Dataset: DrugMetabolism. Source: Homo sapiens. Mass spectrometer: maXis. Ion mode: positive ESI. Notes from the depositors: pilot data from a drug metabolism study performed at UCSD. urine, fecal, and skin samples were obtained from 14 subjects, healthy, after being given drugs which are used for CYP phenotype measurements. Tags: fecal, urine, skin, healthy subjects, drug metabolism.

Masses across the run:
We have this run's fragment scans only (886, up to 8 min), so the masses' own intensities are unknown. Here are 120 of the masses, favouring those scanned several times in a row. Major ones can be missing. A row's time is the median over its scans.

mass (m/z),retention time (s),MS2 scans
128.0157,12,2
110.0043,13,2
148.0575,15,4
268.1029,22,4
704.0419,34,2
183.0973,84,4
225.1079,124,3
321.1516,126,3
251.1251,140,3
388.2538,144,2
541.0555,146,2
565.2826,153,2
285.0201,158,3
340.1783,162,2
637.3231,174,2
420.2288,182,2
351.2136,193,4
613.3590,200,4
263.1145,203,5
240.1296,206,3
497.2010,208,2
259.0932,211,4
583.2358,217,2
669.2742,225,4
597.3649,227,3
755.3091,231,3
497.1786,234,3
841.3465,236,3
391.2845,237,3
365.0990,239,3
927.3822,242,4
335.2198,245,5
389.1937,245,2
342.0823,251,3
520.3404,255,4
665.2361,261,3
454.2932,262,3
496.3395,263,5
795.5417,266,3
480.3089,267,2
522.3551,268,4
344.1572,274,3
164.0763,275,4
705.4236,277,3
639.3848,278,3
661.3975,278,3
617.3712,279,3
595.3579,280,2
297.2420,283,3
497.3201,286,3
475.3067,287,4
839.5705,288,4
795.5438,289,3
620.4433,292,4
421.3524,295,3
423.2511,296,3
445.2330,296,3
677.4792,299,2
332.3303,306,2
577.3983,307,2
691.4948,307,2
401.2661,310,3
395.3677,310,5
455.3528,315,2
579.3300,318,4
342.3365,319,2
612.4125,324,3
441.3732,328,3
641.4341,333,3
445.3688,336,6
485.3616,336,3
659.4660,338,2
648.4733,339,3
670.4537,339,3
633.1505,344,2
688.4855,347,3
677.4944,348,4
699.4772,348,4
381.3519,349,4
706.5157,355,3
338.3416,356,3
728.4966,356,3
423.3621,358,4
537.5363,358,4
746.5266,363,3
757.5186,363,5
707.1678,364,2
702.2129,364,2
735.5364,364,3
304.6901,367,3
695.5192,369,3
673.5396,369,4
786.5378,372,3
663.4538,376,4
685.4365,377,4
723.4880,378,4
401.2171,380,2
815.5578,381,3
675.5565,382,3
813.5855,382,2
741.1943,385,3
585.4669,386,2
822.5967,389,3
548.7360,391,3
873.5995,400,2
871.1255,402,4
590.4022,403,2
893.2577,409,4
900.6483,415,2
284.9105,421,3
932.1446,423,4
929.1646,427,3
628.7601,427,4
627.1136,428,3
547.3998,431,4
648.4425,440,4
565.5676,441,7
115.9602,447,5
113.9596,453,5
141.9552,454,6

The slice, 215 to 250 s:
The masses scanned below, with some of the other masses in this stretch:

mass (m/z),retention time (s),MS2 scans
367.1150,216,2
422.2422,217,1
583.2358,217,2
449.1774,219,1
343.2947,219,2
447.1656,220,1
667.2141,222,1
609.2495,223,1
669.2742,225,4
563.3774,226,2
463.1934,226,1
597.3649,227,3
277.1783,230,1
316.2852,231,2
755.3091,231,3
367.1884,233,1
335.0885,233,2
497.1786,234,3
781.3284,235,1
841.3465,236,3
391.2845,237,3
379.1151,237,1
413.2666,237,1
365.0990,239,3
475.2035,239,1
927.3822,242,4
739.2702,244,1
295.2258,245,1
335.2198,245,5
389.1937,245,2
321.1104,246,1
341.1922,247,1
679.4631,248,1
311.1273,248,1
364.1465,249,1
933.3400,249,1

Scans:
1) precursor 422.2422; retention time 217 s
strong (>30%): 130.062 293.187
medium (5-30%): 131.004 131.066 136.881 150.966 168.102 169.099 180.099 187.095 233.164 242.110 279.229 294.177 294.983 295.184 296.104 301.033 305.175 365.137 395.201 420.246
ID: Likely formula C25H31N3O3 ([M+H]+, ion C25H32N3O3+). A better scan would help confirm this. Estimated probability 0.88.
Annotated peaks: 168.102 C9H14NO2+ | 169.099 C13H13+ | 233.164 C14H21N2O+ (loss of C11H11NO2) | 294.177 C15H24N3O3+ (loss of C10H8) | 296.104 C16H14N3O3+ (loss of C9H18)

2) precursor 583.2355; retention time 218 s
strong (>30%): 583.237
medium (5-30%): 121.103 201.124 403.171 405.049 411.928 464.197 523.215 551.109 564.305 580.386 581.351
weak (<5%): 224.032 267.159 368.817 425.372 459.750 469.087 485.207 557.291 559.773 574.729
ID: Best ion formula, uncertain: C26H40NaO13+. A better scan would help confirm this.

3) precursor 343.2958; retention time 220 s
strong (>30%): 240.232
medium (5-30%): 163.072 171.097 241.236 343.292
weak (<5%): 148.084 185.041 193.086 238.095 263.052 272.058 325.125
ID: Best ion formula, uncertain: C19H39N2O3+. A better scan would help confirm this. Estimated probability 0.86.
Annotated peaks: 240.232 C15H30NO+ (loss of C4H9NO2) | 343.292 precursor

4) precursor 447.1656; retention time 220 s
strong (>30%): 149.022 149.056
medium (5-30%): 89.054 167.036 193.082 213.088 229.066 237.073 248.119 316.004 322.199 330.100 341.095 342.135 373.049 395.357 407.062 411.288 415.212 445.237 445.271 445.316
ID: Best ion formula, uncertain: C23H27O9+. A better scan would help confirm this. Some main peaks are unassigned, so the spectrum may be mixed.

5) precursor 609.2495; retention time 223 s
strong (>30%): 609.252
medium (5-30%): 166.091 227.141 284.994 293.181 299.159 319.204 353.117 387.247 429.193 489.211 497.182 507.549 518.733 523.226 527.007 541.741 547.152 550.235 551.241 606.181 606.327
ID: Best ion formula, uncertain: C28H42NaO13+. A better scan would help confirm this.

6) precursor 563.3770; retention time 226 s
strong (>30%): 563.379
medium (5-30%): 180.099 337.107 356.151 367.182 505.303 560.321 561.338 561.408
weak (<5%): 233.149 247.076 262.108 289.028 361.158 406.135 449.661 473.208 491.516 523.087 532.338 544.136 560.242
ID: Best ion formula, uncertain: C27H56NaO10+. This ion alone may not settle the call.

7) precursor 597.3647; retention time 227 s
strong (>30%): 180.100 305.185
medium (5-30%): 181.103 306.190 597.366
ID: Likely Stercobilinogen, CCC1C(=O)NC(Cc2[nH]c(Cc3[nH]c(CC4NC(=O)C(C)C4CC)c(C)c3CCC(=O)O)c(CCC(=O)O)c2C)C1C (C33H48N4O6, [M+H]+). Estimated probability 0.72. Class: Tetrapyrroles and derivatives.
Annotated peaks: 180.100 C10H14NO2+ | 305.185 C17H25N2O3+ | 597.366 precursor
Chance of each structure for C33H48N4O6 [M+H]+: Stercobilinogen, CCC1C(=O)NC(Cc2[nH]c(Cc3[nH]c(CC4NC(=O)C(C)C4CC)c(C)c3CCC(=O)O)c(CCC(=O)O)c2C)C1C, p=0.72 | other, p=0.28

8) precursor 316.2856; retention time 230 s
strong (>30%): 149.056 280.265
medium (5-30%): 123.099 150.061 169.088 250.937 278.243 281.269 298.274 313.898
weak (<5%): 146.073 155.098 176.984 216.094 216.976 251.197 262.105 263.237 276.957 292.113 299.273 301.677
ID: Best ion formula, uncertain: C18H38NO3+. A better scan would help confirm this. Some main peaks are unassigned, so the spectrum may be mixed.

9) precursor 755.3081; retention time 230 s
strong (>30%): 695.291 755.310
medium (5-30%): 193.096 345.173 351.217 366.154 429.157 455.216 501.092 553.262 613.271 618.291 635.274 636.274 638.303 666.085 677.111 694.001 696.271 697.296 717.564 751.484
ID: Best ion formula, uncertain: C34H52NaO17+. A better scan would help confirm this.

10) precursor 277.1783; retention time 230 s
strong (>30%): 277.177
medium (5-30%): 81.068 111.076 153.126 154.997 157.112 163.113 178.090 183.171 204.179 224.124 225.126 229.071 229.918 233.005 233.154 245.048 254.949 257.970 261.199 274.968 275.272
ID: Best ion formula, uncertain: C15H26NaO3+. A better scan would help confirm this.

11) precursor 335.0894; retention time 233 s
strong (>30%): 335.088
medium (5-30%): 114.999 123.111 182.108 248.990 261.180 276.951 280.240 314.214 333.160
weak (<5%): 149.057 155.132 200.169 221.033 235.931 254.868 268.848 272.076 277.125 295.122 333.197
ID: Best ion formula, uncertain: C18H16NaO5+. This ion alone may not settle the call.

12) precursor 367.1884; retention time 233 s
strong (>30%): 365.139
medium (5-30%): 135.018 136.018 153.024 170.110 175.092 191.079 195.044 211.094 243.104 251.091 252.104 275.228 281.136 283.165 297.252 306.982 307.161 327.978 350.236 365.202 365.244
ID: Best ion formula, uncertain: C16H32O7P+. A better scan would help confirm this. Some main peaks are unassigned, so the spectrum may be mixed.

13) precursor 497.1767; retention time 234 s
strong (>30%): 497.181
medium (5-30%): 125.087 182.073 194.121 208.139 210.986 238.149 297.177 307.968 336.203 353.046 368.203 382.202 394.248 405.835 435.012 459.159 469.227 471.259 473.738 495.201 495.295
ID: Best ion formula, uncertain: C25H30NaO9+. A better scan would help confirm this.

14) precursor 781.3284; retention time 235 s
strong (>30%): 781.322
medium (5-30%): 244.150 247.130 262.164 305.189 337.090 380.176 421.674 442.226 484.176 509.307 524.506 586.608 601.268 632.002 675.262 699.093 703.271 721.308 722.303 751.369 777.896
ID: Best ion formula, uncertain: C36H54NaO17+. A better scan would help confirm this.

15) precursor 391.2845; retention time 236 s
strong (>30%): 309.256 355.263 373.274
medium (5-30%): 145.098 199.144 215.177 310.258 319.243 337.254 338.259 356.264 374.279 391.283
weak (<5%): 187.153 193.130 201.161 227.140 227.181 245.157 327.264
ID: Level 2: 12-Ketolithocholic acid | C24H38O4 | [M+H]+ | CC(CCC(=O)O)C1CCC2C3CCC4CC(O)CCC4(C)C3CC(=O)C12C. Class: Lipids and lipid-like molecules > Steroids and steroid derivatives.
Annotated peaks: 201.161 C15H21+ (loss of C9H18O4) | 215.177 C16H23+ (loss of C8H16O4) | 309.256 C23H33+ | 319.243 C24H31+ | 327.264 C23H35O+ (loss of CH2O2 + H2O) | 337.254 C24H33O+ (loss of 3 H2O) | 355.263 C24H35O2+ (loss of 2 H2O) | 373.274 C24H37O3+ (loss of H2O) | 391.283 precursor

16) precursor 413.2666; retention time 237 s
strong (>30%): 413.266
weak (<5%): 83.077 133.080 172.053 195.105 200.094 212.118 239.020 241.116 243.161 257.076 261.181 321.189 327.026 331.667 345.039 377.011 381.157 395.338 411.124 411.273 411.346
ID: Elutes with scan 15, and the two masses fit one molecule, C24H38O4, as [M+H]+ there and [M+Na]+ here. That would make the ion C24H38NaO4+.

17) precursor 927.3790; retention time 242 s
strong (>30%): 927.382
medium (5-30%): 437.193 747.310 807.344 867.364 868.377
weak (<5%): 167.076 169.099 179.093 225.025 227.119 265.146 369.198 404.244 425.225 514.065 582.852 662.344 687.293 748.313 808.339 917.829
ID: Mass differences fit C6H12O6 to 747.310. Formula: undetermined. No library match.

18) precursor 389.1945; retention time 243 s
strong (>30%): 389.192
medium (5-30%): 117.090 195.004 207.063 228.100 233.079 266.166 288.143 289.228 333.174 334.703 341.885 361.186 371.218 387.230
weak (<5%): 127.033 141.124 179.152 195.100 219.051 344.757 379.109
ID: Best ion formula, uncertain: C20H30NaO6+. A better scan would help confirm this.

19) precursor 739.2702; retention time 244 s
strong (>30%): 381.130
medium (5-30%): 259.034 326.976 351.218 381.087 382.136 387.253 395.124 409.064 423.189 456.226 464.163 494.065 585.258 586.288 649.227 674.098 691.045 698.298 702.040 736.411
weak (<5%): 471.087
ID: Best ion formula, uncertain: C40H44NaO12+. Estimated probability 0.53.
Annotated peaks: 259.034 C15H8NaO3+ | 351.218 C20H31O5+ | 387.253 C24H35O4+ | 409.064 C23H14NaO6+

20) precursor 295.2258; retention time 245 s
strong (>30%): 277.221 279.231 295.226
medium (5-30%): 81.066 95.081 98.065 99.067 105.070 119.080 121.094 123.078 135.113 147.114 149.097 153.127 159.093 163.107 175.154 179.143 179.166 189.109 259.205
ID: Best ion formula, uncertain: C18H31O3+.

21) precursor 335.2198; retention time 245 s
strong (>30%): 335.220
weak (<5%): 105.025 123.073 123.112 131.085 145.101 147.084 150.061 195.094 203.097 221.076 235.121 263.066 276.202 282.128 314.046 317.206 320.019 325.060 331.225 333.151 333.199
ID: Best ion formula, uncertain: C18H32NaO4+. A better scan would help confirm this.

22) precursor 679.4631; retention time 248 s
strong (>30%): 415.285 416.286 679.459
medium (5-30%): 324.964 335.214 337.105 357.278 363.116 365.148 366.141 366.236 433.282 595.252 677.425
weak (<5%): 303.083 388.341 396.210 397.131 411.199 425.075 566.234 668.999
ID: Best ion formula, uncertain: C33H68NaO12+. This ion alone may not settle the call.

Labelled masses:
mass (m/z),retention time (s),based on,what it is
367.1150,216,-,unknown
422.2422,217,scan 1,probably C25H31N3O3 [M+H]+
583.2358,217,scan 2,tentatively C26H40NaO13+
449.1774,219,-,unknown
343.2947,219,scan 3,tentatively C19H39N2O3+
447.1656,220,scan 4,tentatively C23H27O9+ (the spectrum may be mixed)
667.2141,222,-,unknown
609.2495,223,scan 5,tentatively C28H42NaO13+
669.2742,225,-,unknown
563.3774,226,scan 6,tentatively C27H56NaO10+
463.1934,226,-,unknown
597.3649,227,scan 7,"likely Stercobilinogen, C33H48N4O6 [M+H]+"
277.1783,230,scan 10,tentatively C15H26NaO3+
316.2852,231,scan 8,tentatively C18H38NO3+ (the spectrum may be mixed)
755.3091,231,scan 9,tentatively C34H52NaO17+
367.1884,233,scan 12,tentatively C16H32O7P+ (the spectrum may be mixed)
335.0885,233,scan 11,tentatively C18H16NaO5+
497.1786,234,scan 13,tentatively C25H30NaO9+
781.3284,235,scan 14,tentatively C36H54NaO17+
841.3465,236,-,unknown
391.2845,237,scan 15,"putatively 12-Ketolithocholic acid, C24H38O4 [M+H]+"
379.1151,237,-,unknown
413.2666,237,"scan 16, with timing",probably [M+Na]+ of the molecule that gives 391.2845 (putatively 12-Ketolithocholic acid)
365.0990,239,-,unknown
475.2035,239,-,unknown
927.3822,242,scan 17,unknown
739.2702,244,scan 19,tentatively C40H44NaO12+
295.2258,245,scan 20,tentatively C18H31O3+
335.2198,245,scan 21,tentatively C18H32NaO4+
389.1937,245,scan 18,tentatively C20H30NaO6+
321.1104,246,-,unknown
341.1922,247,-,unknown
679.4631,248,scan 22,tentatively C33H68NaO12+
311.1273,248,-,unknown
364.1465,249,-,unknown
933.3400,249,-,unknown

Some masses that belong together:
- At 237 s, 2 masses probably come from one molecule, putatively 12-Ketolithocholic acid (C24H38O4): 391.2845 [M+H]+ and 413.2666 [M+Na]+.